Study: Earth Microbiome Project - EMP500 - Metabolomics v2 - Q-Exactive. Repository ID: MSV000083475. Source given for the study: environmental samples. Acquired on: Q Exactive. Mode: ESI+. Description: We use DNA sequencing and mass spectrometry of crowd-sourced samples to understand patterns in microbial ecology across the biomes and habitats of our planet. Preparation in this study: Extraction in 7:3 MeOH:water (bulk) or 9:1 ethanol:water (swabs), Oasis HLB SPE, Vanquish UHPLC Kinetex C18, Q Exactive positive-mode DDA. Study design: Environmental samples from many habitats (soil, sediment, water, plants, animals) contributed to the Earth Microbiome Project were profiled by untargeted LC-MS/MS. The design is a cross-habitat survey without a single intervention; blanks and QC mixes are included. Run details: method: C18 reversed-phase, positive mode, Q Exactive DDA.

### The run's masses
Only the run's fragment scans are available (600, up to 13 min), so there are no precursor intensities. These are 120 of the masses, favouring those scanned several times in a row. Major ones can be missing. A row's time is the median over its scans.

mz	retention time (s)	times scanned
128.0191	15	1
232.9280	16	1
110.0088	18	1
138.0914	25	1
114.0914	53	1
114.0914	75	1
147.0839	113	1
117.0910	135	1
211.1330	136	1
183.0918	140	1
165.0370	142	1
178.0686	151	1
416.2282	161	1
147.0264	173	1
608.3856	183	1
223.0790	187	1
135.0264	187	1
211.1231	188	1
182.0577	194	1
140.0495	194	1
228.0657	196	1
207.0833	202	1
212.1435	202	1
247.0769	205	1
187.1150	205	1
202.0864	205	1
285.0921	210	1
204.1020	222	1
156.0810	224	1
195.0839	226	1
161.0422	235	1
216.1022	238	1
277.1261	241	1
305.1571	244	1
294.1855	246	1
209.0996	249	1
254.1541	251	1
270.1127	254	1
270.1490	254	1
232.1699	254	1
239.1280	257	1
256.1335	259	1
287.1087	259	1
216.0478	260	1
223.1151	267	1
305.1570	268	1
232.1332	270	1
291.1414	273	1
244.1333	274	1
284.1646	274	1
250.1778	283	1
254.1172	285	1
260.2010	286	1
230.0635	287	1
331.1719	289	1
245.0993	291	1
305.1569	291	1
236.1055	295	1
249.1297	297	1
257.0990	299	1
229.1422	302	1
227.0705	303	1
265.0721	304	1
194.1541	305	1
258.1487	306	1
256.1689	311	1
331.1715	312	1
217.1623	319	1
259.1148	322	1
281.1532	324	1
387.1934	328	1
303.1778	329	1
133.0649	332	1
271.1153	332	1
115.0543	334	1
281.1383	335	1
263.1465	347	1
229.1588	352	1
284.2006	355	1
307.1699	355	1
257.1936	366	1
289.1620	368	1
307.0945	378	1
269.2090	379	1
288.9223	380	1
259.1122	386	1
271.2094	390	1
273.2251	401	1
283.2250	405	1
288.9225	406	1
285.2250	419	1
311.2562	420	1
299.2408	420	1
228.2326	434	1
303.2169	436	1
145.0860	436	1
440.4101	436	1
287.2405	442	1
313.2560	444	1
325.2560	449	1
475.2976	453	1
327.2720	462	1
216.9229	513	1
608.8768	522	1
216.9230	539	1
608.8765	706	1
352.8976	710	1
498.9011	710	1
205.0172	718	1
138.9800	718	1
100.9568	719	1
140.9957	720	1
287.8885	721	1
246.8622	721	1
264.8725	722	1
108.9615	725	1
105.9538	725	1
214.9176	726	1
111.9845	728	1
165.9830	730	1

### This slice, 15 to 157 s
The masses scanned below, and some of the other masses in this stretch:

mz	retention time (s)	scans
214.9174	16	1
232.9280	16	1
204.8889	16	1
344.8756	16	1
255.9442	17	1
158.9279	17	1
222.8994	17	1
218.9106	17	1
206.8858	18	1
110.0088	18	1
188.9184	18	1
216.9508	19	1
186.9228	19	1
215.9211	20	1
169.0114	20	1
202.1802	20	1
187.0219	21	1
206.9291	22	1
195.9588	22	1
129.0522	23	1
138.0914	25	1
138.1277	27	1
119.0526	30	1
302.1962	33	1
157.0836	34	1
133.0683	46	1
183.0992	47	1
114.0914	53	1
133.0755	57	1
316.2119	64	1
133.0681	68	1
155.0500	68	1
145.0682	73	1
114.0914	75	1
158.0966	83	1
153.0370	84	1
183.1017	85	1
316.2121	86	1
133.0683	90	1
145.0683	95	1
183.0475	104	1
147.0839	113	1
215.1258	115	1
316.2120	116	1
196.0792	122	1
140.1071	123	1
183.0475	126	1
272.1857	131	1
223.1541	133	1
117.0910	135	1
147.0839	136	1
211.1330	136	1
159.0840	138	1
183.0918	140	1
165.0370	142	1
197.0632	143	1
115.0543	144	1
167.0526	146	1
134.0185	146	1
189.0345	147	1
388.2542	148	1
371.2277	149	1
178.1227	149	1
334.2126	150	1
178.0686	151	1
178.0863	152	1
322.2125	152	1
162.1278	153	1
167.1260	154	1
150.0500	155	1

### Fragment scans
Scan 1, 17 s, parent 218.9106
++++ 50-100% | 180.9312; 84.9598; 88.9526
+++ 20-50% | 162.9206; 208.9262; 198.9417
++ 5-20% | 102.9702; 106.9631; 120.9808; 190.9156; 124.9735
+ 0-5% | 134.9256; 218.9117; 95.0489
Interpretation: Reads as inorganic or metal-containing ion. Confidence 0.80.

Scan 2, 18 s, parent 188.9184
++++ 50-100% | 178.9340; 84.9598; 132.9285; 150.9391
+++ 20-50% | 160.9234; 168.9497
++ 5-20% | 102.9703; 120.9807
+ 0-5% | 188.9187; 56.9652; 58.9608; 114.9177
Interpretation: Reads as inorganic or metal-containing ion. Confidence 0.80.

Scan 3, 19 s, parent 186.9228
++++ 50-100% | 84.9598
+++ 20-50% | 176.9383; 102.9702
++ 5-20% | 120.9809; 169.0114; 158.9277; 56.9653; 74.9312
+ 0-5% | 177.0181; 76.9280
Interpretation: Reads as inorganic or metal-containing ion. Confidence 0.80.

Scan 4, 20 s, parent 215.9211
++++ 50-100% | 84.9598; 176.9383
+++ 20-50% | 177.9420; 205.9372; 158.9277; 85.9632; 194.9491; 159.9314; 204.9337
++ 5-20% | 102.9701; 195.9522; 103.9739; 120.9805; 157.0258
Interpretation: Reads as inorganic or metal-containing ion. Confidence 0.80.

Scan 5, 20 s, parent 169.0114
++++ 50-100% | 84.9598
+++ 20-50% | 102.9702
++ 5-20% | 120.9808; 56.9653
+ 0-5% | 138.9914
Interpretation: Reads as inorganic or metal-containing ion. Confidence 0.80.

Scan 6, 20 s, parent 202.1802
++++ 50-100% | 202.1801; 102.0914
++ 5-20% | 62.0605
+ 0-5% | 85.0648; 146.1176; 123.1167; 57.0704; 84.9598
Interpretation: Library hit: 4-Hydroxy-1-(2-hydroxyethyl)-2,2,6,6-tetramethylpiperidine; C11H23NO2; [M+H]+; CC1(C)CC(O)CC(C)(C)N1CCO.
Peak formulas, by exact mass: 62.0605 = C2H8NO+; 85.0648 = C5H9O+; 102.0914 = C5H12NO+; 123.1167 = C9H15+; 146.1176 = C7H16NO2+; 202.1801 = precursor

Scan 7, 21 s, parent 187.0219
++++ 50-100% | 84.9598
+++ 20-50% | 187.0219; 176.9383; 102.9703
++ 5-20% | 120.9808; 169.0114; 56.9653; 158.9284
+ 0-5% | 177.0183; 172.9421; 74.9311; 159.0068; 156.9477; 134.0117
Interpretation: Reads as inorganic or metal-containing ion. Confidence 0.80.

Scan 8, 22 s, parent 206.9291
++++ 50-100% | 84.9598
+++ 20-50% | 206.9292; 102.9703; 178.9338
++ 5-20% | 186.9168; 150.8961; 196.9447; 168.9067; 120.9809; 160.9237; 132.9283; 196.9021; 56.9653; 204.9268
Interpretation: Reads as inorganic or metal-containing ion. Confidence 0.80.

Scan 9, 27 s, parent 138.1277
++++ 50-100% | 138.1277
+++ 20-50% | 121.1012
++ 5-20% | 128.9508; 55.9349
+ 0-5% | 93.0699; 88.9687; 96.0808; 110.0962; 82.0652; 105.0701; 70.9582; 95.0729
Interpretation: Ion formula C9H16N+; adduct and structure open. Confidence 0.99.
Peak formulas, by exact mass: 82.0652 = C5H8N+; 93.0699 = C7H9+; 96.0808 = C6H10N+; 110.0962 = C7H12N+; 121.1012 = C9H13+; 138.1277 = precursor

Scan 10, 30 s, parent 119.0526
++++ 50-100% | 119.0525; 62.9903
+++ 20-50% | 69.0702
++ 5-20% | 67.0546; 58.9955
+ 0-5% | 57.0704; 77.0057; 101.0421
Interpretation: C5H11OS+; most likely C5H10OS as [M+H]+. No structure assigned. Confidence 0.96.
Peak formulas, by exact mass: 57.0704 = C4H9+; 58.9955 = C2H3S+; 62.9903 = CH3OS+; 67.0546 = C5H7+; 69.0702 = C5H9+; 119.0525 = precursor
Candidates for C5H10OS [M+H]+, with the chance of each: 3-methyl-1-sulfinylbutane, CC(C)CC=S=O, p=0.41; 1-sulfinylpentane, CCCCC=[S+][O-] (in silico), p=0.06; 2-methyl-1-sulfinylbutane, CCC(C)C=S=O, p=0.05; other, p=0.48

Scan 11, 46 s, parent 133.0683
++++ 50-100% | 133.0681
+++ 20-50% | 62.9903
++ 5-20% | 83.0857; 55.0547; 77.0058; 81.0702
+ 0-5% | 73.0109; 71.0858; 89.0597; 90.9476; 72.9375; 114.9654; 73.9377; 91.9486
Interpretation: C6H13OS+; most likely C6H12OS as [M+H]+. No structure assigned. Confidence 0.85.
Peak formulas, by exact mass: 55.0547 = C4H7+; 62.9903 = CH3OS+; 71.0858 = C5H11+; 73.0109 = C3H5S+; 77.0058 = C2H5OS+; 81.0702 = C6H9+; 83.0857 = C6H11+; 133.0681 = precursor
Candidates for C6H12OS [M+H]+, with the chance of each: 1-sulfinylhexane, CCCCCC=S=O, p=0.37; 3-methyl-1-sulfinylpentane, CCC(C)CC=S=O, p=0.14; other, p=0.49

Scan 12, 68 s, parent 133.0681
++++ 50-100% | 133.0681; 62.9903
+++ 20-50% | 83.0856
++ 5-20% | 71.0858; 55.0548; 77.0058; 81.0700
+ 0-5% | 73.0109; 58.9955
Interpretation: C6H13OS+; most likely C6H12OS as [M+H]+. No structure assigned. Confidence 0.87.
Peak formulas, by exact mass: 55.0548 = C4H7+; 62.9903 = CH3OS+; 71.0858 = C5H11+; 73.0109 = C3H5S+; 77.0058 = C2H5OS+; 81.0700 = C6H9+; 83.0856 = C6H11+; 133.0681 = precursor
Candidates for C6H12OS [M+H]+, with the chance of each: 1-sulfinylhexane, CCCCCC=S=O, p=0.37; 3-methyl-1-sulfinylpentane, CCC(C)CC=S=O, p=0.14; other, p=0.49

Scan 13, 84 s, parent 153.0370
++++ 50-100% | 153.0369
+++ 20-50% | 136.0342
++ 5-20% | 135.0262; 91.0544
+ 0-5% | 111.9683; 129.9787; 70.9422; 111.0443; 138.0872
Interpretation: Ion formula C8H9OS+; adduct and structure open. Confidence 0.97.
Peak formulas, by exact mass: 91.0544 = C7H7+; 135.0262 = C8H7S+; 136.0342 = C8H8S+•; 153.0369 = precursor

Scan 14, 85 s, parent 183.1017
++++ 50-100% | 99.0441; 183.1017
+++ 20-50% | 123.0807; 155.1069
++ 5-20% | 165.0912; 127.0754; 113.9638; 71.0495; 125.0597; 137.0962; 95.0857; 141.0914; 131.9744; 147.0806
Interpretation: Ion formula C10H15O3+; adduct and structure open. Confidence 1.00.
Peak formulas, by exact mass: 71.0495 = C4H7O+; 95.0857 = C7H11+; 99.0441 = C5H7O2+; 123.0807 = C8H11O+; 125.0597 = C7H9O2+; 127.0754 = C7H11O2+; 137.0962 = C9H13O+; 141.0914 = C8H13O2+; 147.0806 = C10H11O+; 155.1069 = C9H15O2+; 165.0912 = C10H13O2+; 183.1017 = precursor

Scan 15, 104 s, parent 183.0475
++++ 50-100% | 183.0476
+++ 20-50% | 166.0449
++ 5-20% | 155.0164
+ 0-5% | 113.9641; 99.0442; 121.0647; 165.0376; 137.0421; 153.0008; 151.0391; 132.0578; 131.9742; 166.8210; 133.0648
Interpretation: C9H11O2S+; most likely C9H10O2S as [M+H]+. No structure assigned. Confidence 0.83.
Peak formulas, by exact mass: 99.0442 = C5H7O2+; 121.0647 = C8H9O+; 133.0648 = C9H9O+; 137.0421 = C8H9S+; 153.0008 = C7H5O2S+; 155.0164 = C7H7O2S+; 165.0376 = C9H9OS+; 166.0449 = C9H10OS+•; 183.0476 = precursor

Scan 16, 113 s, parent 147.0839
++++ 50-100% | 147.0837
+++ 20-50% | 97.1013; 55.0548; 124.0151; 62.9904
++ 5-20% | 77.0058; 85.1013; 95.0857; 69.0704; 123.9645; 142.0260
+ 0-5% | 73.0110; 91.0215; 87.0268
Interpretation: By mass alone: 97.1013 C7H13+, 85.1013 C6H13+, 69.0704 C5H9+.

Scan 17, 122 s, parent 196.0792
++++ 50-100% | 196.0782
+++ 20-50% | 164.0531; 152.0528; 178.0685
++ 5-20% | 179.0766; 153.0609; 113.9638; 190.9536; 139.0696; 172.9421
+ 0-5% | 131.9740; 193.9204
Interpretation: C10H14NOS+; most likely C10H13NOS as [M+H]+. No structure assigned. Confidence 0.80.
Peak formulas, by exact mass: 152.0528 = C8H10NS+; 153.0609 = C8H11NS+•; 164.0531 = C9H10NS+; 178.0685 = C10H12NS+; 179.0766 = C10H13NS+•; 196.0782 = precursor

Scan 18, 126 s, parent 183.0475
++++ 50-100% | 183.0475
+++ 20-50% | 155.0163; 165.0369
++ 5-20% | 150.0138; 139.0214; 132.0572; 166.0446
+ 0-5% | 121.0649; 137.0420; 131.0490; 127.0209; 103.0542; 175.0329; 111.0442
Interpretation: Ion formula C9H11O2S+; adduct and structure open. Confidence 0.93.
Peak formulas, by exact mass: 103.0542 = C8H7+; 111.0442 = C6H7O2+; 121.0649 = C8H9O+; 127.0209 = C6H7OS+; 131.0490 = C9H7O+; 132.0572 = C9H8O+•; 137.0420 = C8H9S+; 139.0214 = C7H7OS+; 150.0138 = C8H6OS+•; 155.0163 = C7H7O2S+; 165.0369 = C9H9OS+; 166.0446 = C9H10OS+•; 183.0475 = precursor

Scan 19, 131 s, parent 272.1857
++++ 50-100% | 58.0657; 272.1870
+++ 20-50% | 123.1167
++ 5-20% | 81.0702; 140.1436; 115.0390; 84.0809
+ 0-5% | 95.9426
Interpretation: C14H26NO4+; most likely C14H25NO4 as [M+H]+. No structure assigned. Confidence 0.98. Class: Fatty Acyls.
Peak formulas, by exact mass: 58.0657 = C3H8N+; 81.0702 = C6H9+; 84.0809 = C5H10N+; 115.0390 = C5H7O3+; 123.1167 = C9H15+; 140.1436 = C9H18N+; 272.1870 = precursor
Candidates for C14H25NO4 [M+H]+, with the chance of each: COC(=O)CCC(=O)OC1CC(C)(C)NC(C)(C)C1, p=0.25; CC1(C)CC(OC(=O)CCCC(=O)O)CC(C)(C)N1, p=0.23; CC(CC(=O)OC1CC(C)(C)NC(C)(C)C1)C(=O)O, p=0.04; other, p=0.48

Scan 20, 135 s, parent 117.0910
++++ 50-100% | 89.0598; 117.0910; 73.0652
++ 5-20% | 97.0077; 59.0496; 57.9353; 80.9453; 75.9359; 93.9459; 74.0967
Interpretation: Ion formula C6H13O2+; adduct and structure open. Confidence 1.00. Class: Organooxygen compounds. May be an in-source fragment.
Peak formulas, by exact mass: 59.0496 = C3H7O+; 73.0652 = C4H9O+; 89.0598 = C4H9O2+; 117.0910 = precursor

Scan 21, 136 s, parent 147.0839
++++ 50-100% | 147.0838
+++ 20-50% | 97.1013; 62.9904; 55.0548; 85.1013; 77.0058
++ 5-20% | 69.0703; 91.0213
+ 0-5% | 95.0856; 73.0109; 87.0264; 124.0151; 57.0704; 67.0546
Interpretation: C7H15OS+; most likely C7H14OS as [M+H]+. No structure assigned. Confidence 0.85.
Peak formulas, by exact mass: 55.0548 = C4H7+; 62.9904 = CH3OS+; 69.0703 = C5H9+; 73.0109 = C3H5S+; 77.0058 = C2H5OS+; 85.1013 = C6H13+; 87.0264 = C4H7S+; 91.0213 = C3H7OS+; 95.0856 = C7H11+; 97.1013 = C7H13+; 147.0838 = precursor

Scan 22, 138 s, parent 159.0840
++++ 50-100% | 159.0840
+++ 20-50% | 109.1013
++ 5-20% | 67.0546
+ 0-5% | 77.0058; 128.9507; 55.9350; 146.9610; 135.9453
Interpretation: C8H15OS+; most likely C8H14OS as [M+H]+. No structure assigned. Confidence 0.74.
Peak formulas, by exact mass: 67.0546 = C5H7+; 77.0058 = C2H5OS+; 109.1013 = C8H13+; 159.0840 = precursor
Candidates for C8H14OS [M+H]+, with the chance of each: 1-oxido-4-propan-2-ylidenethian-1-ium, CC(C)=C1CC[S+]([O-])CC1, p=0.05; O=S=CCC1CCCCC1 (in silico), p=0.05; other, p=0.90

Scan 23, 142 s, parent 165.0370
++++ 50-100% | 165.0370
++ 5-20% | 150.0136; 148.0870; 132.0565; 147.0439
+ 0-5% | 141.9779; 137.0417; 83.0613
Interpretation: Ion formula probably C9H9OS+. Another ion of the same compound would help confirm this. Confidence 0.77.
Peak formulas, by exact mass: 132.0565 = C9H8O+•; 137.0417 = C8H9S+; 150.0136 = C8H6OS+•; 165.0370 = precursor

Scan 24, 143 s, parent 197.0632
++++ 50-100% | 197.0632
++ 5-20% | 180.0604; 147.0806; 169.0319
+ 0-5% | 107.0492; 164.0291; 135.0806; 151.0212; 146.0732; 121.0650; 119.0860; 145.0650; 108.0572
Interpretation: Ion formula C10H13O2S+; adduct and structure open. Confidence 0.93.
Peak formulas, by exact mass: 107.0492 = C7H7O+; 119.0860 = C9H11+; 121.0650 = C8H9O+; 135.0806 = C9H11O+; 145.0650 = C10H9O+; 146.0732 = C10H10O+•; 147.0806 = C10H11O+; 151.0212 = C8H7OS+; 164.0291 = C9H8OS+•; 169.0319 = C8H9O2S+; 180.0604 = C10H12OS+•; 197.0632 = precursor

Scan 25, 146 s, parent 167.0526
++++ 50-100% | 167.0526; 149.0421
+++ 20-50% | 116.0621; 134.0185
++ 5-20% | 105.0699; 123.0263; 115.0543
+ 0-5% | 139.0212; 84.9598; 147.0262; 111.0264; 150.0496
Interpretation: C9H11OS+; most likely C9H10OS as [M+H]+. No structure assigned. Confidence 0.97.
Peak formulas, by exact mass: 105.0699 = C8H9+; 115.0543 = C9H7+; 116.0621 = C9H8+•; 123.0263 = C7H7S+; 134.0185 = C8H6S+•; 149.0421 = C9H9S+; 167.0526 = precursor

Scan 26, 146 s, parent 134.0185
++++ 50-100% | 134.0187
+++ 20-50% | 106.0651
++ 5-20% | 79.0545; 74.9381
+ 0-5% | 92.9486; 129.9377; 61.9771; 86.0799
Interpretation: Unknown.

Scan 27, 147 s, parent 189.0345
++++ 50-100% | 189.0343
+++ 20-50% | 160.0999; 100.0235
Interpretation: Elutes with scan 25, and together they fit one molecule, C9H10OS, as [M+H]+ there and [M+Na]+ here. The ion is then C9H10NaOS+.

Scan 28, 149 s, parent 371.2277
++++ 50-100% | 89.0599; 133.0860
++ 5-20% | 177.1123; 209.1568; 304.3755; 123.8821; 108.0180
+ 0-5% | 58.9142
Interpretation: [M+H]+ of C16H34O9: Octaethylene glycol, OCCOCCOCCOCCOCCOCCOCCOCCO. Confidence 0.90. Class: Organooxygen compounds.
Peak formulas, by exact mass: 89.0599 = C4H9O2+; 133.0860 = C6H13O3+; 177.1123 = C8H17O4+
Candidates for C16H34O9 [M+H]+, with the chance of each: Octaethylene glycol, OCCOCCOCCOCCOCCOCCOCCOCCO, p=0.90; other, p=0.10

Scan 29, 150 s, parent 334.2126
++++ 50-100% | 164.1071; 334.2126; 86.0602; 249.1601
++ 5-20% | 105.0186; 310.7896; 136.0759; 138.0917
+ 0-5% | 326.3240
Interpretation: C18H28N3O3+; most likely C18H27N3O3 as [M+H]+. No structure assigned. Confidence 0.81.
Peak formulas, by exact mass: 86.0602 = C4H8NO+; 136.0759 = C8H10NO+; 138.0917 = C8H12NO+; 164.1071 = C10H14NO+; 249.1601 = C14H21N2O2+; 334.2126 = precursor

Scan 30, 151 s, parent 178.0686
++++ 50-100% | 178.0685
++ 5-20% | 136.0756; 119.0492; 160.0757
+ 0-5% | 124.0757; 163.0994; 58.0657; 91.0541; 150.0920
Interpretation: By mass alone: 91.0541 C7H7+. Possible markers: 91.0541 (benzyl or tropylium).

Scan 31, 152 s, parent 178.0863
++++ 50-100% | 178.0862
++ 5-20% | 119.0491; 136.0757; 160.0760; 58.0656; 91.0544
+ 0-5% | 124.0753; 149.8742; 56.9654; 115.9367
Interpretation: Ion formula C10H12NO2+; adduct and structure open. Confidence 1.00.
Peak formulas, by exact mass: 58.0656 = C3H8N+; 91.0544 = C7H7+; 119.0491 = C8H7O+; 124.0753 = C7H10NO+; 136.0757 = C8H10NO+; 160.0760 = C10H10NO+; 178.0862 = precursor

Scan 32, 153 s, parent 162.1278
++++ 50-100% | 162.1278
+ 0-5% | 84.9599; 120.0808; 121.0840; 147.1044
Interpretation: C11H16N+; most likely C11H15N as [M+H]+. No structure assigned.

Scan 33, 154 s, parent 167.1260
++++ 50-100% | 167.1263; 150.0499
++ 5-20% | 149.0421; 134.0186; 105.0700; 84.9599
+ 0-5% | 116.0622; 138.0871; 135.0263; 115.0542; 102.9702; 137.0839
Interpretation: Ion formula probably C10H16NO+. What was isolated is the M+1 isotope of that ion.

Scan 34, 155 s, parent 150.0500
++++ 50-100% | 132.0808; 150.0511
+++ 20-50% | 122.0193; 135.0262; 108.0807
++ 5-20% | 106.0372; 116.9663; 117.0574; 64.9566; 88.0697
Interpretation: Neutral losses: C2H4 to 122.0193.

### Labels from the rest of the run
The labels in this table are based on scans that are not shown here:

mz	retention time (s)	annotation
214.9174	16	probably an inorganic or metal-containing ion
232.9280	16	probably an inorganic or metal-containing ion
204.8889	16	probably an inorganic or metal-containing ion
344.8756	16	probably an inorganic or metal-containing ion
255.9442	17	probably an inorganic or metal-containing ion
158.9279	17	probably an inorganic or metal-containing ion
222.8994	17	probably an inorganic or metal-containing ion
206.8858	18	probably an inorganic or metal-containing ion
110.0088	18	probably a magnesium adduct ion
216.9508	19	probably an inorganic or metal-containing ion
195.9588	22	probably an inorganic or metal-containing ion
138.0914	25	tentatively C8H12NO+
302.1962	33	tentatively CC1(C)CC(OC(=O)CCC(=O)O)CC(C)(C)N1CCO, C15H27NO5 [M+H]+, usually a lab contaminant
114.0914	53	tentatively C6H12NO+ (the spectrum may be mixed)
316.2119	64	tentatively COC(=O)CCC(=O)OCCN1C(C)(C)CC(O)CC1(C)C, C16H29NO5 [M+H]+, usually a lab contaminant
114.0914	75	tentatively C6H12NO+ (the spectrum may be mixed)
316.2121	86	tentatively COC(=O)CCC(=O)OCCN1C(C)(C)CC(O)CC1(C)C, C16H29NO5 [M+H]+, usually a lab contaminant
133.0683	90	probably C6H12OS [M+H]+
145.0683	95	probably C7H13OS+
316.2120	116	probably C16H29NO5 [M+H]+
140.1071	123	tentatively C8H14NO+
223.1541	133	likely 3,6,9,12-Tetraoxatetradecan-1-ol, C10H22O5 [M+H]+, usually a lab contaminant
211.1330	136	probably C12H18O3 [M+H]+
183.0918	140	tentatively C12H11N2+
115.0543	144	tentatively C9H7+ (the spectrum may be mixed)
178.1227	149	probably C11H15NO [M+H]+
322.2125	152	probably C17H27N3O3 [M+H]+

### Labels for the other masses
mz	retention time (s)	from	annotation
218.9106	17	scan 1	probably an inorganic or metal-containing ion
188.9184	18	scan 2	probably an inorganic or metal-containing ion
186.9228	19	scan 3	probably an inorganic or metal-containing ion
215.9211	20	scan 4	probably an inorganic or metal-containing ion
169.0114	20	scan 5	probably an inorganic or metal-containing ion
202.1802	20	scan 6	putatively 4-Hydroxy-1-(2-hydroxyethyl)-2,2,6,6-tetramethylpiperidine, C11H23NO2 [M+H]+, usually a lab contaminant
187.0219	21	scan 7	probably an inorganic or metal-containing ion
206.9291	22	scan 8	probably an inorganic or metal-containing ion
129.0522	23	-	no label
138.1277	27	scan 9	C9H16N+
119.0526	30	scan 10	probably C5H10OS [M+H]+
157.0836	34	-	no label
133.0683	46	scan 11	probably C6H12OS [M+H]+
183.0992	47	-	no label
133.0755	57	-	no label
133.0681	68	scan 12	probably C6H12OS [M+H]+
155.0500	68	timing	probably [M+Na]+ of the molecule that gives 133.0681 (C6H12OS)
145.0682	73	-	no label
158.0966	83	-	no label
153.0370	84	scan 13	C8H9OS+
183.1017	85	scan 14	C10H15O3+
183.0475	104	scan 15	probably C9H10O2S [M+H]+
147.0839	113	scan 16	no label
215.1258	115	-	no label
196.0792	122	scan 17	probably C10H13NOS [M+H]+
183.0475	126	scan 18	C9H11O2S+
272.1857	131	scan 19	probably C14H25NO4 [M+H]+
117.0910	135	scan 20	C6H13O2+
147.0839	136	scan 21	probably C7H14OS [M+H]+
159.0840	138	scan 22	probably C8H14OS [M+H]+
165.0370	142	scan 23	tentatively C9H9OS+
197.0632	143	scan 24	C10H13O2S+
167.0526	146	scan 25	probably C9H10OS [M+H]+
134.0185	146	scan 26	no label
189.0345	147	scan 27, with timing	probably [M+Na]+ of the molecule that gives 167.0526 (C9H10OS)
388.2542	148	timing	probably [M+NH4]+ of the molecule that gives 371.2277 (Octaethylene glycol), usually a lab contaminant
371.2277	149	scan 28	Octaethylene glycol, C16H34O9 [M+H]+, usually a lab contaminant
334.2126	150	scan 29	probably C18H27N3O3 [M+H]+
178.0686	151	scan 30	no label
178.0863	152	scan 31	C10H12NO2+
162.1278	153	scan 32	probably C11H15N [M+H]+
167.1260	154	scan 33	perhaps an isotope peak of C10H16NO+
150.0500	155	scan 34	no label

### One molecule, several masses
- At 68 s, 2 masses probably come from one molecule, C6H12OS: 133.0681 [M+H]+ and 155.0500 [M+Na]+.
- At 146 s, 2 masses probably come from one molecule, C9H10OS: 167.0526 [M+H]+ and 189.0345 [M+Na]+.
- At 149 s, 2 masses probably come from one molecule, Octaethylene glycol (C16H34O9), usually a lab contaminant: 371.2277 [M+H]+ and 388.2542 [M+NH4]+.